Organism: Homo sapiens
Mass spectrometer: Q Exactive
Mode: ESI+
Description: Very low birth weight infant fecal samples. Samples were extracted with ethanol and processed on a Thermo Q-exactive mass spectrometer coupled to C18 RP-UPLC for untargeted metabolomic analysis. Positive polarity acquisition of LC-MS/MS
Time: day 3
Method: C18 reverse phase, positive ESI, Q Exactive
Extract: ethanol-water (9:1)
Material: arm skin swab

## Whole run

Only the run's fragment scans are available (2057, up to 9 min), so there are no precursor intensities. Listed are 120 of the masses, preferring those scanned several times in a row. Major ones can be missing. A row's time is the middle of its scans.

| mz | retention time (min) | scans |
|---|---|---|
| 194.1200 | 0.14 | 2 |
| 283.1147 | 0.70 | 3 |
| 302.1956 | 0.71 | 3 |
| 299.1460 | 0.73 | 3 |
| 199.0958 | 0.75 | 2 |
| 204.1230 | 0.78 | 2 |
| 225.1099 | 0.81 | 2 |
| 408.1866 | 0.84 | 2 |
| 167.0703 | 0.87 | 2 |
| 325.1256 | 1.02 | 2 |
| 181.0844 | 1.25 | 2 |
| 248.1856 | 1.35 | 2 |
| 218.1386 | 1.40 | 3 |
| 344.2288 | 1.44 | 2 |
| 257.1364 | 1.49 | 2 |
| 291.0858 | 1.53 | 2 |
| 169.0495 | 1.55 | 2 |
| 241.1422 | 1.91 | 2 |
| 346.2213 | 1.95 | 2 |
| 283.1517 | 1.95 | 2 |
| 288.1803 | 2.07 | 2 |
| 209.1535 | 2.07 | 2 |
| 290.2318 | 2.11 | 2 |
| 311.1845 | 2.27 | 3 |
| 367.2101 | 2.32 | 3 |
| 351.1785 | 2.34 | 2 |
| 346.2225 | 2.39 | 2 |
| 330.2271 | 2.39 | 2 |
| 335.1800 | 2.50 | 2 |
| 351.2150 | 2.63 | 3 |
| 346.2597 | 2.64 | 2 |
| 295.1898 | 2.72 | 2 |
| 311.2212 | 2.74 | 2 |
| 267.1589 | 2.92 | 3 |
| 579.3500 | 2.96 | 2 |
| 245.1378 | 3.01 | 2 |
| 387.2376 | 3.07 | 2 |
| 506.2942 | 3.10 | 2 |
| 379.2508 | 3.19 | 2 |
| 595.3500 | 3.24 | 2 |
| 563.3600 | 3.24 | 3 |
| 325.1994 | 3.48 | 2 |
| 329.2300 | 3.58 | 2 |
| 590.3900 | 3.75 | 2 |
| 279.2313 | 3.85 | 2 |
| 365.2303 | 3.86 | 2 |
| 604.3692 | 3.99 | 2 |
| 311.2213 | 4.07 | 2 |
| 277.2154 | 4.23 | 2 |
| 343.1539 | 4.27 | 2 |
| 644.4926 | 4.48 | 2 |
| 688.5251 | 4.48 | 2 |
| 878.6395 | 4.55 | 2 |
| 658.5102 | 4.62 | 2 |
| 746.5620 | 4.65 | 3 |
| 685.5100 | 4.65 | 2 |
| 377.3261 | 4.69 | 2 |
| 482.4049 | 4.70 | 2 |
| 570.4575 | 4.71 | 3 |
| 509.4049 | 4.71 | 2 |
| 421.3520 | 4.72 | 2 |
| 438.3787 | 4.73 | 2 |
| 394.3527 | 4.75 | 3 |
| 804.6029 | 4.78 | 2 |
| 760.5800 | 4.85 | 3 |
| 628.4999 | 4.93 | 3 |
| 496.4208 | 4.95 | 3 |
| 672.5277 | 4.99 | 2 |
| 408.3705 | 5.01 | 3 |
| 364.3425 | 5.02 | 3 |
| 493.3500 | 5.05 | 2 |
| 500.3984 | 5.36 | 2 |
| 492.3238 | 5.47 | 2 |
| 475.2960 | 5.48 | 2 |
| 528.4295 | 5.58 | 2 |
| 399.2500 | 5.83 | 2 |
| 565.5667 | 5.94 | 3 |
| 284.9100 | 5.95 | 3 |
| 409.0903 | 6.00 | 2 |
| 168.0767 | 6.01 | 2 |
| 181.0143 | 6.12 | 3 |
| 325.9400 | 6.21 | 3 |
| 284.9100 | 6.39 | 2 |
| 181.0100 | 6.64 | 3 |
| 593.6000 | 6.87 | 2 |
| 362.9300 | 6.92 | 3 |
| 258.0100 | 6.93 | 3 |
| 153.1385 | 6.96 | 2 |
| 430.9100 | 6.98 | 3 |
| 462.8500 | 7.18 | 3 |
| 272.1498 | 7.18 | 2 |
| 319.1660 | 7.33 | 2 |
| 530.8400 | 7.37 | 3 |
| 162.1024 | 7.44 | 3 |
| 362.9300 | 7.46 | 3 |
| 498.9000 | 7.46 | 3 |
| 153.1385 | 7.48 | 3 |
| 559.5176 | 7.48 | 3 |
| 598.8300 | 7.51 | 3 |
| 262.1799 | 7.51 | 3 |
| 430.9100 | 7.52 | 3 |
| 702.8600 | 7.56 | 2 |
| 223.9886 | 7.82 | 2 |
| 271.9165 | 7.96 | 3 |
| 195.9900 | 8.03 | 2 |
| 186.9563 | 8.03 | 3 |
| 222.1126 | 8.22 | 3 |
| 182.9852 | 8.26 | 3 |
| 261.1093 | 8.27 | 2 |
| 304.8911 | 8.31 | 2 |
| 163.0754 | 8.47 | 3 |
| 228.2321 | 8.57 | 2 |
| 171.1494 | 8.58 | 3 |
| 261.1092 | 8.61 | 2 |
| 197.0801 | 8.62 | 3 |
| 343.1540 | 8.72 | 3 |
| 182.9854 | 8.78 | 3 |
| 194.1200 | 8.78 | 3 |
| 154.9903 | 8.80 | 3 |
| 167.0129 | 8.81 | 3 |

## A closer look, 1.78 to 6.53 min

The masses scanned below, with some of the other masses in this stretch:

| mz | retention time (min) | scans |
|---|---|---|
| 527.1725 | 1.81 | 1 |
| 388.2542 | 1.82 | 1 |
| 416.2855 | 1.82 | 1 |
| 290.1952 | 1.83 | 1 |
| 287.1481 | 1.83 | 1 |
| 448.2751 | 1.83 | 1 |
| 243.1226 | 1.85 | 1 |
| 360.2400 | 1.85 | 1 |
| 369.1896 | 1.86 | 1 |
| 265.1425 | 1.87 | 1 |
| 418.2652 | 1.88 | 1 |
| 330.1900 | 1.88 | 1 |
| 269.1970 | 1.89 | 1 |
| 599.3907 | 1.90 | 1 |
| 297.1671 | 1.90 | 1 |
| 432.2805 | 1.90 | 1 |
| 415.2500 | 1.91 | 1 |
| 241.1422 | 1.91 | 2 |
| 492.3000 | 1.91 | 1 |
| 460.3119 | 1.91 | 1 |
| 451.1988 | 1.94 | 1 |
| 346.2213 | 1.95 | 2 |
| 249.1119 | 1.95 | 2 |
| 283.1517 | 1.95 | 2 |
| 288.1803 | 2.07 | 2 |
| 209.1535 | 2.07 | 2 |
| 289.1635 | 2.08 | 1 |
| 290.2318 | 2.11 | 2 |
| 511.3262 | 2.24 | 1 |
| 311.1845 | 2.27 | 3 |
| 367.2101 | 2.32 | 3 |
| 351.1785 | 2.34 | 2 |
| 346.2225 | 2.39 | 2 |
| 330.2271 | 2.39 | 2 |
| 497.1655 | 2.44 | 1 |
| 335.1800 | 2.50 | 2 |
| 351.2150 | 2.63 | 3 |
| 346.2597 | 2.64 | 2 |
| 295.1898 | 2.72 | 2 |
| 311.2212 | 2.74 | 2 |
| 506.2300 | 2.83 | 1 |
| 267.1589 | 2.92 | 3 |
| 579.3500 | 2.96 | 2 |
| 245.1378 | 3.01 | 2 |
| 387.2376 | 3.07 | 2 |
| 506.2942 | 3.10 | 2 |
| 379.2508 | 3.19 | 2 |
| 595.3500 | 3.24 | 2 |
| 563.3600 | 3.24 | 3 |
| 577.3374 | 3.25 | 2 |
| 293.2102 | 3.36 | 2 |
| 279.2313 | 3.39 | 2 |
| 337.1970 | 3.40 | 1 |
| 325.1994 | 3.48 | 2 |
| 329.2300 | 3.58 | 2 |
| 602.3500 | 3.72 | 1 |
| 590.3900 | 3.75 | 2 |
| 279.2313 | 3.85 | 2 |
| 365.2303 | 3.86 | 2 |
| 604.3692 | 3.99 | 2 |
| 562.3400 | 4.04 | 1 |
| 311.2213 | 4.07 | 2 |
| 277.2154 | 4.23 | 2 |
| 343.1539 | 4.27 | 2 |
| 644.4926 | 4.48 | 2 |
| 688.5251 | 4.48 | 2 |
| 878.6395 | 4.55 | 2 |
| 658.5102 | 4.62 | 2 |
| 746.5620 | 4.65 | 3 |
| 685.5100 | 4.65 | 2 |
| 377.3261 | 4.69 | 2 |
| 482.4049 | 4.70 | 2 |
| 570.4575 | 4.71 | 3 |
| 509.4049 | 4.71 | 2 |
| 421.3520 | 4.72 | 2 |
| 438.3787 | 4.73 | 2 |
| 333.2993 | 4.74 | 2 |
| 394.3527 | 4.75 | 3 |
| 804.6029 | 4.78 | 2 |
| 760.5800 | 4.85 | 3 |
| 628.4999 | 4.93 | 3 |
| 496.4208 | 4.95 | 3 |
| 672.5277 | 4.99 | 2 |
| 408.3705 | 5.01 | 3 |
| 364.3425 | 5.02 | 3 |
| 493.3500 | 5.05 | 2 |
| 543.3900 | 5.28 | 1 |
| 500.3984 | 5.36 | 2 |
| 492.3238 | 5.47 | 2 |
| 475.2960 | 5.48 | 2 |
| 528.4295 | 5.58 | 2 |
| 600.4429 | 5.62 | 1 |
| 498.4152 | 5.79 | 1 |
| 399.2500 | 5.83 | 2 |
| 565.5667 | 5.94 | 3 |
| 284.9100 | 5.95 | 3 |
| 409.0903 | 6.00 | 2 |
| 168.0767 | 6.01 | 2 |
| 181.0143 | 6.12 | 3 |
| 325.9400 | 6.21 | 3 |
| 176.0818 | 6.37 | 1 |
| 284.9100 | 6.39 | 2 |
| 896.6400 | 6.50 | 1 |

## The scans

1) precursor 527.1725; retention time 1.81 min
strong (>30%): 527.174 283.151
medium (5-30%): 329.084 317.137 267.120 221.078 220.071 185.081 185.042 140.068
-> Fragment formulas: 329.084 C12H18NaO9+, 283.151 C13H24NaO5+, 267.120 C12H20NaO5+, 185.081 C9H13O4+. Best ion formula, uncertain: C22H32NaO13+.

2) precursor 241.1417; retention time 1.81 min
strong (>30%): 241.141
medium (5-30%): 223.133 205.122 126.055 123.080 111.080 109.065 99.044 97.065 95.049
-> Best ion formula, uncertain: C11H22NaO4+. Another ion of the same compound would help confirm this.

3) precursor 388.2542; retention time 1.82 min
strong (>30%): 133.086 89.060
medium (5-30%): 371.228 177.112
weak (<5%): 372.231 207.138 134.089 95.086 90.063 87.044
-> Losses from the precursor: NH3 to 371.228. Assigned product ions: 371.228 C16H35O9+, 207.138 C13H19O2+, 177.112 C8H17O4+, 133.086 C6H13O3+, 95.086 C7H11+, 89.060 C4H9O2+. [M+NH4]+ of C16H34O9, probably Octaethylene glycol, OCCOCCOCCOCCOCCOCCOCCOCCO. Likely class: Organooxygen compounds.
Possible structures for C16H34O9 [M+NH4]+ (probability):
- 0.89 Octaethylene glycol, OCCOCCOCCOCCOCCOCCOCCOCCO
- 0.11 none of these

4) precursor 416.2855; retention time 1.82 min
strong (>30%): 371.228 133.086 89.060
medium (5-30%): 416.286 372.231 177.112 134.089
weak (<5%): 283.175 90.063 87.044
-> Losses from the precursor: C2H7N to 371.228. Likely formula C18H38O9 ([M+NH4]+, ion C18H42NO9+). Likely class: Organooxygen compounds.
Possible structures for C18H38O9 [M+NH4]+ (probability):
- 0.41 3,6,9,12,15,18,21,24-octaoxahexacosan-1-ol, CCOCCOCCOCCOCCOCCOCCOCCOCCO
- 0.59 none of these

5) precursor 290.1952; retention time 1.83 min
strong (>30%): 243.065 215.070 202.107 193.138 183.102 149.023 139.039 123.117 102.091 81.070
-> Best ion formula, uncertain: C14H28NO5+. This scan alone may not settle the call.

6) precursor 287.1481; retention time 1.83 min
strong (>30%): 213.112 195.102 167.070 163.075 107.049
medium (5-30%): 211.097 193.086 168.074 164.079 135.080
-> Peaks explained: 213.112 C11H17O4+, 211.097 C11H15O4+, 195.102 C11H15O3+, 167.070 C9H11O3+, 135.080 C9H11O+, 107.049 C7H7O+. Likely formula C14H22O6 ([M+H]+, ion C14H23O6+).
Possible structures for C14H22O6 [M+H]+ (probability):
- 0.14 COc1cc(CCCO)cc(OC)c1OC(CO)CO
- 0.86 none of these

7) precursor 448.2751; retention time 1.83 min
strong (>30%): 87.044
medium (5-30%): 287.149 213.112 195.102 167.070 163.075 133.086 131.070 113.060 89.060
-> Fragment formulas: 213.112 C11H17O4+, 87.044 C4H7O2+. Best ion formula, uncertain: C18H42NO11+.

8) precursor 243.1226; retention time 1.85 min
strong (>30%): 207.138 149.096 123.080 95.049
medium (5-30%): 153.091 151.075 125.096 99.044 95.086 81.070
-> Losses from the precursor: C6H10O5 to 81.070. Assigned ions: 153.091 C9H13O2+, 151.075 C9H11O2+, 149.096 C10H13O+, 99.044 C5H7O2+, 95.086 C7H11+, 95.049 C6H7O+. Likely formula C12H18O5 ([M+H]+, ion C12H19O5+).

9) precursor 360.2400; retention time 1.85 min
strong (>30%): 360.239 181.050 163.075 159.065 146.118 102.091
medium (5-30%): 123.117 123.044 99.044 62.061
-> Best ion formula, uncertain: C18H34NO6+. This scan alone may not settle the call.

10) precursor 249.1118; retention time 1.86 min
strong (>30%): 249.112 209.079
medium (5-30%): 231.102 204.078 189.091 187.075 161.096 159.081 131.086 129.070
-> Losses from the precursor: H2O to 231.102, C2H4O2 to 189.091. Fragments: 187.075 C12H11O2+, 159.081 C11H11O+, 131.086 C10H11+. Likely formula C14H16O4 ([M+H]+, ion C14H17O4+).

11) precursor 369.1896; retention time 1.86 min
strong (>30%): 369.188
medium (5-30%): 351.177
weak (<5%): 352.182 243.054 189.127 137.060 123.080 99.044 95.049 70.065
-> Losses from the precursor: C6H12O6 to 189.127. By mass alone: 95.049 C6H7O+, 70.065 C4H8N+. Commonly read as 70.065 (proline immonium), though other structures fit. Tentative formulas, best first: C13H30N4O6P+, score 0.29; C18H26N4NaO3+, score 0.09. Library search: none.

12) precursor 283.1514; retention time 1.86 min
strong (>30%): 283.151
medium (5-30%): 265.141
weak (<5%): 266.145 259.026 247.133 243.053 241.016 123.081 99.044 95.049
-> Losses from the precursor: H2O to 265.141. Assigned product ions: 265.141 C13H22NaO4+, 99.044 C5H7O2+. Likely formula C13H24O5 ([M+Na]+, ion C13H24NaO5+).

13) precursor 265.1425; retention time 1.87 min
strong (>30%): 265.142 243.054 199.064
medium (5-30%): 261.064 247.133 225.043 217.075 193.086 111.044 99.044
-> Losses from the precursor: H2O to 247.133. The ion is C15H21O4+. This scan alone may not settle the call.

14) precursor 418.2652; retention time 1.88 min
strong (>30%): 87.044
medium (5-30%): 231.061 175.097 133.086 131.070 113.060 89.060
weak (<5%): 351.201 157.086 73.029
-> Fragments: 133.086 C6H13O3+, 131.070 C6H11O3+, 89.060 C4H9O2+, 87.044 C4H7O2+. [M+NH4]+ of C17H36O10; a weak lead is COC(O)COCCOCCOCCOCCOCCOCCOCCO or something close to it.
Possible structures for C17H36O10 [M+NH4]+ (probability):
- 0.17 COC(O)COCCOCCOCCOCCOCCOCCOCCO
- 0.83 none of these

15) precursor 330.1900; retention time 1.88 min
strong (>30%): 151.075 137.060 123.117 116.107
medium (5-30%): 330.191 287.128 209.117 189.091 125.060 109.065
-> Assigned product ions: 151.075 C9H11O2+, 137.060 C8H9O2+, 123.117 C9H15+, 109.065 C7H9O+. Best ion formula, uncertain: C16H28NO6+.

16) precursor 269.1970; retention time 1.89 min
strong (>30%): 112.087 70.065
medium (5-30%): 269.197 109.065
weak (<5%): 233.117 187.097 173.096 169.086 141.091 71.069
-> Peaks explained: 112.087 C5H10N3+, 109.065 C7H9O+, 70.065 C4H8N+. Best ion formula, uncertain: C13H25N4O2+.

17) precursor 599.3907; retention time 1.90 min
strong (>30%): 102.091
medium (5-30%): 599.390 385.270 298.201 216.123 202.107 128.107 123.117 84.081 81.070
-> By mass alone: 128.107 C7H14NO+, 123.117 C9H15+, 102.091 C5H12NO+, 84.081 C5H10N+, 81.070 C6H9+. Tentative formulas, best first: C31H55N2O9+, score 0.32. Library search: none.

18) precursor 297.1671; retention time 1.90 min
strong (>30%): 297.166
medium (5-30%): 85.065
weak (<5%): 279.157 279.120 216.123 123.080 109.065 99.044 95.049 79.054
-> Losses from the precursor: H2O to 279.157. Assigned product ions: 99.044 C5H7O2+, 85.065 C5H9O+. Best ion formula, uncertain: C14H26NaO5+.

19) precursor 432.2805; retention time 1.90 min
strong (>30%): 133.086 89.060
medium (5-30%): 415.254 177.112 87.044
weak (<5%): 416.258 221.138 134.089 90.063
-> Losses from the precursor: NH3 to 415.254. Fragments: 415.254 C18H39O10+, 177.112 C8H17O4+, 133.086 C6H13O3+, 89.060 C4H9O2+. [M+NH4]+ of C18H38O10, probably Nonaethylene glycol, OCCOCCOCCOCCOCCOCCOCCOCCOCCO.
Possible structures for C18H38O10 [M+NH4]+ (probability):
- 0.88 Nonaethylene glycol, OCCOCCOCCOCCOCCOCCOCCOCCOCCO
- 0.12 none of these

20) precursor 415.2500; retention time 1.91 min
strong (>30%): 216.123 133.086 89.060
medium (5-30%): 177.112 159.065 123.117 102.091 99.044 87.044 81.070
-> By mass alone: 123.117 C9H15+, 99.044 C5H7O2+, 89.060 C4H9O2+, 87.044 C4H7O2+, 81.070 C6H9+. Commonly read as 89.060 (polyethylene glycol unit), though other structures fit. No formula scored well. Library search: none.

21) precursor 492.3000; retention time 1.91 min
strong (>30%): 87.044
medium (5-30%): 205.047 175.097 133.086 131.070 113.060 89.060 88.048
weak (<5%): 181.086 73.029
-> Peaks explained: 133.086 C6H13O3+, 113.060 C6H9O2+, 89.060 C4H9O2+, 87.044 C4H7O2+. [M+NH4]+ of C20H42O12; a weak lead is OCCOCCOCCOCCOCCOOCCOCCOCCOCCOCCO or something close to it. Likely class: Organooxygen compounds.
Possible structures for C20H42O12 [M+NH4]+ (probability):
- 0.20 OCCOCCOCCOCCOCCOOCCOCCOCCOCCOCCO
- 0.80 none of these

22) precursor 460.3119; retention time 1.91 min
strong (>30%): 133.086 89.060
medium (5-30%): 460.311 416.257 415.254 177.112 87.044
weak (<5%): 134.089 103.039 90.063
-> Losses from the precursor: C2H7N to 415.254. Fragments: 177.112 C8H17O4+, 133.086 C6H13O3+, 89.060 C4H9O2+. [M+NH4]+ of C20H42O10; best candidate, uncertain: PEG-10EO, CCOCCOCCOCCOCCOCCOCCOCCOCCOCCO. Likely class: Organooxygen compounds.
Possible structures for C20H42O10 [M+NH4]+ (probability):
- 0.55 PEG-10EO, CCOCCOCCOCCOCCOCCOCCOCCOCCOCCO
- 0.45 none of these

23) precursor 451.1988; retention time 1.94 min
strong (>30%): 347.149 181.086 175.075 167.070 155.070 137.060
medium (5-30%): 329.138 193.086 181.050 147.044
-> Assigned ions: 347.149 C19H23O6+, 175.075 C11H11O2+, 167.070 C9H11O3+, 137.060 C8H9O2+. Likely formula C23H30O9 ([M+H]+, ion C23H31O9+).

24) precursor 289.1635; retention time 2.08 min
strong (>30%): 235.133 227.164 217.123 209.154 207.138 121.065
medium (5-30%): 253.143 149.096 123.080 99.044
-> Assigned product ions: 235.133 C14H19O3+, 227.164 C13H23O3+, 217.123 C14H17O2+, 209.154 C13H21O2+. Likely formula C14H24O6 ([M+H]+, ion C14H25O6+).
Possible structures for C14H24O6 [M+H]+ (probability):
- 0.20 3,10-dihydroxy-4,9-dimethyldodec-6-enedioic acid, CC(CC=CCC(C)C(O)CC(=O)O)C(O)CC(=O)O
- 0.80 none of these

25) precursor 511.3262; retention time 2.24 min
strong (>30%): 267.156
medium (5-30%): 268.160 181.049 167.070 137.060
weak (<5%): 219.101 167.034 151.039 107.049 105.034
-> Peaks explained: 267.156 C13H24NaO4+, 167.070 C9H11O3+, 137.060 C8H9O2+. The ion is C26H48NaO8+.

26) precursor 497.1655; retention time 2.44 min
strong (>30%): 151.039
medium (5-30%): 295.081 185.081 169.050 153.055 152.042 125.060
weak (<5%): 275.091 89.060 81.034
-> Fragment formulas: 185.081 C9H13O4+, 151.039 C8H7O3+. The ion is C23H29O12+. Likely class: Tannins.

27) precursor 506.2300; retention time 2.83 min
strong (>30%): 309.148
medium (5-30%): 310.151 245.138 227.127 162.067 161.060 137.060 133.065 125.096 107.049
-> By mass alone: 107.049 C7H7O+. No formula scored well. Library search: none.

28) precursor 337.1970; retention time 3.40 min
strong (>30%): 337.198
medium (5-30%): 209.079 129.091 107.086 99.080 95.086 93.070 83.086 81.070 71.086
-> The ion is C17H30NaO5+. Another ion of the same compound would help confirm this.

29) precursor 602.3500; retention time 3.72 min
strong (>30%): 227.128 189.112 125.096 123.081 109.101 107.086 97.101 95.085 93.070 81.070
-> Assigned product ions: 227.128 C12H19O4+, 189.112 C9H17O4+, 109.101 C8H13+. Likely formula C30H48O11 ([M+NH4]+, ion C30H52NO11+).

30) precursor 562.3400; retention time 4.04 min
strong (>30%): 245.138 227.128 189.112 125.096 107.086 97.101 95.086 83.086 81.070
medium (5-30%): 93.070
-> By mass alone: 107.086 C8H11+, 97.101 C7H13+, 95.086 C7H11+, 83.086 C6H11+, 81.070 C6H9+. Tentative formulas, best first: C31H48NO8+, score 0.18; C28H52NO8S+, score 0.17. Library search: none.

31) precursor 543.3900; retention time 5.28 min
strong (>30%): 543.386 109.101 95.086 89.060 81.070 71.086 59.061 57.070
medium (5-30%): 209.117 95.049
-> By mass alone: 95.086 C7H11+, 89.060 C4H9O2+, 81.070 C6H9+, 59.061 C2H7N2+, 57.070 C4H9+. Commonly read as 89.060 (polyethylene glycol unit), though other structures fit. No formula scored well. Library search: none.

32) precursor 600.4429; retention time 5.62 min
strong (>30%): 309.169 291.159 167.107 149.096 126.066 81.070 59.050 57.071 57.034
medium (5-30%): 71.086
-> Assigned product ions: 291.159 C17H23O4+, 167.107 C10H15O2+, 149.096 C10H13O+, 59.050 C3H7O+, 57.071 C4H9+, 57.034 C3H5O+. Likely formula C33H58O8 ([M+NH4]+, ion C33H62NO8+).

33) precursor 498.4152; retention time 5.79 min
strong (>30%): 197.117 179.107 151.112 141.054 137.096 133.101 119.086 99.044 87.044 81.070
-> Assigned ions: 179.107 C11H15O2+, 119.086 C9H11+. Best ion formula, uncertain: C29H56NO5+.

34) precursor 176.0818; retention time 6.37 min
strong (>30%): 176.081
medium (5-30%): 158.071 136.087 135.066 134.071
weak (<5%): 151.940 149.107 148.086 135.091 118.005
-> Fragment formulas: 158.071 C9H8N3+, 134.071 C7H8N3+. The ion is C9H10N3O+.

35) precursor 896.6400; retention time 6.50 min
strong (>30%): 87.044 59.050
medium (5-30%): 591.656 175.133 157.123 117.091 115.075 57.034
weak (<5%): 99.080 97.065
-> By mass alone: 117.091 C6H13O2+, 115.075 C6H11O2+, 87.044 C4H7O2+, 59.050 C3H7O+, 57.034 C3H5O+. No formula scored well. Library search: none.

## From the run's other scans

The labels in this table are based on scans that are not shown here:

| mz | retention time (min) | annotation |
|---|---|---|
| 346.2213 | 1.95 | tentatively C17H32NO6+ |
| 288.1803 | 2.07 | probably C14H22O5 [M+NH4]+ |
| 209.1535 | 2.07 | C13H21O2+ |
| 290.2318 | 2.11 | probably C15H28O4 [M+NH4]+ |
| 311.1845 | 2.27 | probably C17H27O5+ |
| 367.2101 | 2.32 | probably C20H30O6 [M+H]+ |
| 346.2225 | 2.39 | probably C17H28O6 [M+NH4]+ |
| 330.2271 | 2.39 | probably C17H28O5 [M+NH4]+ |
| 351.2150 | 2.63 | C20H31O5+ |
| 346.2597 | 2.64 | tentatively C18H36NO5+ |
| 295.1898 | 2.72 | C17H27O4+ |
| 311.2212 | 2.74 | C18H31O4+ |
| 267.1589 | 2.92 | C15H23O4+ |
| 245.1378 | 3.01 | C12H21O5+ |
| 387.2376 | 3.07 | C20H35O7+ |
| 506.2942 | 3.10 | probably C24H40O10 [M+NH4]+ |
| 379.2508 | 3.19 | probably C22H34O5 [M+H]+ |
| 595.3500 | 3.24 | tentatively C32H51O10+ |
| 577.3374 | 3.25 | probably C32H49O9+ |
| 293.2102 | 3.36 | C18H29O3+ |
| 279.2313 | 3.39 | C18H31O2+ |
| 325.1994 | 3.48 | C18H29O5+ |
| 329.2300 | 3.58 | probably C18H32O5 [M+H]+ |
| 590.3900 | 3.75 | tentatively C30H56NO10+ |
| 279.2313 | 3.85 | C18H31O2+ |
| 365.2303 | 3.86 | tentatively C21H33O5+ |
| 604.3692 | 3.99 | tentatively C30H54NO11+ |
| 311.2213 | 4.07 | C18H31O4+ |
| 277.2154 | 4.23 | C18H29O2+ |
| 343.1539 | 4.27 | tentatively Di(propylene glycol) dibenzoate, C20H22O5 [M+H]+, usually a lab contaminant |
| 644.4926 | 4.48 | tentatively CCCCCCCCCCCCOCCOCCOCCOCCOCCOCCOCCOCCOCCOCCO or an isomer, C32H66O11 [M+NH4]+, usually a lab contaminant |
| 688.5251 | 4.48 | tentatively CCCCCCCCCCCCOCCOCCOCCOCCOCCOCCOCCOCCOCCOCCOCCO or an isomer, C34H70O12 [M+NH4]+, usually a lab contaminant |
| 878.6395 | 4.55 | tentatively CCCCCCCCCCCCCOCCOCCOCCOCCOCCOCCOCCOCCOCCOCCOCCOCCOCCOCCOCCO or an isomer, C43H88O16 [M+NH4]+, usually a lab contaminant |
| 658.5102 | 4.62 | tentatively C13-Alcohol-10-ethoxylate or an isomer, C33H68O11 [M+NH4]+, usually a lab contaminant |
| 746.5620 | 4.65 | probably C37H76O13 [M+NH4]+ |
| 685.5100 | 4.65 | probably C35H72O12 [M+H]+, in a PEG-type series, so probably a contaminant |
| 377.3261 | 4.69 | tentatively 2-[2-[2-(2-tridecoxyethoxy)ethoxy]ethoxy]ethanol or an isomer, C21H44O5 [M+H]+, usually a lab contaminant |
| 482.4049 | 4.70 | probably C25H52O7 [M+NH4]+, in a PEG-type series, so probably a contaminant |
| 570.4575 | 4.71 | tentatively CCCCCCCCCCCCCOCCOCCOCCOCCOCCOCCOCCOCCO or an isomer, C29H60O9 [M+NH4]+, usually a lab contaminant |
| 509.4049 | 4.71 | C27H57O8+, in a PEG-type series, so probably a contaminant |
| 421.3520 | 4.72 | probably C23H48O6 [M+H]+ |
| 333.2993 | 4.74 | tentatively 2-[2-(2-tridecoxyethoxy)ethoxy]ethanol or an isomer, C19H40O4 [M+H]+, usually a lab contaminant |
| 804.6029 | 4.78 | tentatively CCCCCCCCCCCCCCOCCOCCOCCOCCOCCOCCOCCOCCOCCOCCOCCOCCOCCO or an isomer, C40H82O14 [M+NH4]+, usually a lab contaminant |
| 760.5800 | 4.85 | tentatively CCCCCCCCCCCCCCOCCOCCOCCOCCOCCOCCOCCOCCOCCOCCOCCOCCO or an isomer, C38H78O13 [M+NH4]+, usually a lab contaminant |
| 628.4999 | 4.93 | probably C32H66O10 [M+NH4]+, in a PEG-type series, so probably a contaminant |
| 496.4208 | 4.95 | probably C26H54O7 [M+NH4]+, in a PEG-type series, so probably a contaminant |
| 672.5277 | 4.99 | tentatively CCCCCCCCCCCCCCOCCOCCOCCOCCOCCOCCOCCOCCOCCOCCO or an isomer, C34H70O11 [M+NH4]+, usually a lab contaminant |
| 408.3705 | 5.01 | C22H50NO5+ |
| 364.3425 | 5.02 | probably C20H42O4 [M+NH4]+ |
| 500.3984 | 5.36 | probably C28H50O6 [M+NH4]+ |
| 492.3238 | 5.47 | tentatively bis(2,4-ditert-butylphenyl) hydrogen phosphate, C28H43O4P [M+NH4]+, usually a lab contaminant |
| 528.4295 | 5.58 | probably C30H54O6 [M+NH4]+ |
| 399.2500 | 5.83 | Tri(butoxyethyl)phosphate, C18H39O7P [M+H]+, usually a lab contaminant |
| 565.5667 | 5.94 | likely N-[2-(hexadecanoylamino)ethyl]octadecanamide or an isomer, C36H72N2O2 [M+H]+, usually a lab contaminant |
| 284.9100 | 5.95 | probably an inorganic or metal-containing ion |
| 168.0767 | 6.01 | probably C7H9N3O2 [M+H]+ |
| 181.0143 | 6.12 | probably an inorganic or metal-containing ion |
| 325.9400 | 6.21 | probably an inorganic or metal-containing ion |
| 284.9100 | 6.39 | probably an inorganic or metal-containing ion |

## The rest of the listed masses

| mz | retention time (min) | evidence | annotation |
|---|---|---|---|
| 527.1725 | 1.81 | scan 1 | tentatively C22H32NaO13+ |
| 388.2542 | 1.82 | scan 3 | likely Octaethylene glycol, C16H34O9 [M+NH4]+, usually a lab contaminant |
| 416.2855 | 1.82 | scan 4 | probably C18H38O9 [M+NH4]+, in a PEG-type series, so probably a contaminant |
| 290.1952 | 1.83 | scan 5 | tentatively C14H28NO5+ |
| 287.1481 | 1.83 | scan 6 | probably C14H22O6 [M+H]+ |
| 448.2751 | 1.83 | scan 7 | tentatively C18H42NO11+ |
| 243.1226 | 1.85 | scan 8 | probably C12H18O5 [M+H]+ |
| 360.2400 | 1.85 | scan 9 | tentatively C18H34NO6+ |
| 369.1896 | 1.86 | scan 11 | unknown |
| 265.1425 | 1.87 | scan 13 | probably C15H21O4+ |
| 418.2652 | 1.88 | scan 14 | tentatively COC(O)COCCOCCOCCOCCOCCOCCOCCO or an isomer, C17H36O10 [M+NH4]+, usually a lab contaminant |
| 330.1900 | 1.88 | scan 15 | tentatively C16H28NO6+ |
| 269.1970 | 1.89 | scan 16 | tentatively C13H25N4O2+ |
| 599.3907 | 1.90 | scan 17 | unknown |
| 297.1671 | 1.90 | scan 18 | tentatively C14H26NaO5+ |
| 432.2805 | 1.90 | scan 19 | likely Nonaethylene glycol, C18H38O10 [M+NH4]+, usually a lab contaminant |
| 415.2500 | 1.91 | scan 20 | unknown |
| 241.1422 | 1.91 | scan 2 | tentatively C11H22NaO4+ |
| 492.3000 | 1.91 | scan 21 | tentatively OCCOCCOCCOCCOCCOOCCOCCOCCOCCOCCO or an isomer, C20H42O12 [M+NH4]+, usually a lab contaminant |
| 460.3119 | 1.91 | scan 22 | tentatively PEG-10EO, C20H42O10 [M+NH4]+, usually a lab contaminant |
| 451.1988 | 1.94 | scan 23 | probably C23H30O9 [M+H]+ |
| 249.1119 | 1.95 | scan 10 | probably C14H16O4 [M+H]+ |
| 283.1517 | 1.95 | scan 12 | probably C13H24O5 [M+Na]+ |
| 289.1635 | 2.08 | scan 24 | probably C14H24O6 [M+H]+ |
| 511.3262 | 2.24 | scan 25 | C26H48NaO8+ |
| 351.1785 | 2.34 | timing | probably [M+Na]+ of the molecule that gives 346.2225 (C17H28O6) |
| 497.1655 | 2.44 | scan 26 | C23H29O12+ |
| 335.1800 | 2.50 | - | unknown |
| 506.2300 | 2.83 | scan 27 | unknown |
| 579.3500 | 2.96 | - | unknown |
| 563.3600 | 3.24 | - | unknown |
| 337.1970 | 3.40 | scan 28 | probably C17H30NaO5+ |
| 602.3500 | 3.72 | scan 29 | probably C30H48O11 [M+NH4]+ |
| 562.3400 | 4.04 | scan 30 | unknown |
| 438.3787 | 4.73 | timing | probably [M+NH4]+ of the molecule that gives 421.3520 (C23H48O6) |
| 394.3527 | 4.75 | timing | probably [M+NH4]+ of the molecule that gives 377.3261 (C21H44O5), usually a lab contaminant |
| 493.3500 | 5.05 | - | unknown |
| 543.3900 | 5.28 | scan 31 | unknown |
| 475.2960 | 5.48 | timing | probably [M+H]+ of the molecule that gives 492.3238 (C28H43O4P), usually a lab contaminant |
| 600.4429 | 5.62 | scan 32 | probably C33H58O8 [M+NH4]+ |
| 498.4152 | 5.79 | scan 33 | tentatively C29H56NO5+ |
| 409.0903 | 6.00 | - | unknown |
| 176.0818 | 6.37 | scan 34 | C9H10N3O+ |
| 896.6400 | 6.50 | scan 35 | unknown |

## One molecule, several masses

- At 2.39 min, 2 masses probably come from one molecule, C17H28O6: 346.2225 [M+NH4]+ and 351.1785 [M+Na]+.
- At 4.69 min, 2 masses probably come from one molecule, tentatively 2-[2-[2-(2-tridecoxyethoxy)ethoxy]ethoxy]ethanol or an isomer (C21H44O5), usually a lab contaminant: 377.3261 [M+H]+ and 394.3527 [M+NH4]+.
- At 4.72 min, 2 masses probably come from one molecule, C23H48O6: 421.3520 [M+H]+ and 438.3787 [M+NH4]+.
- At 5.47 min, 2 masses probably come from one molecule, tentatively bis(2,4-ditert-butylphenyl) hydrogen phosphate (C28H43O4P), usually a lab contaminant: 492.3238 [M+NH4]+ and 475.2960 [M+H]+.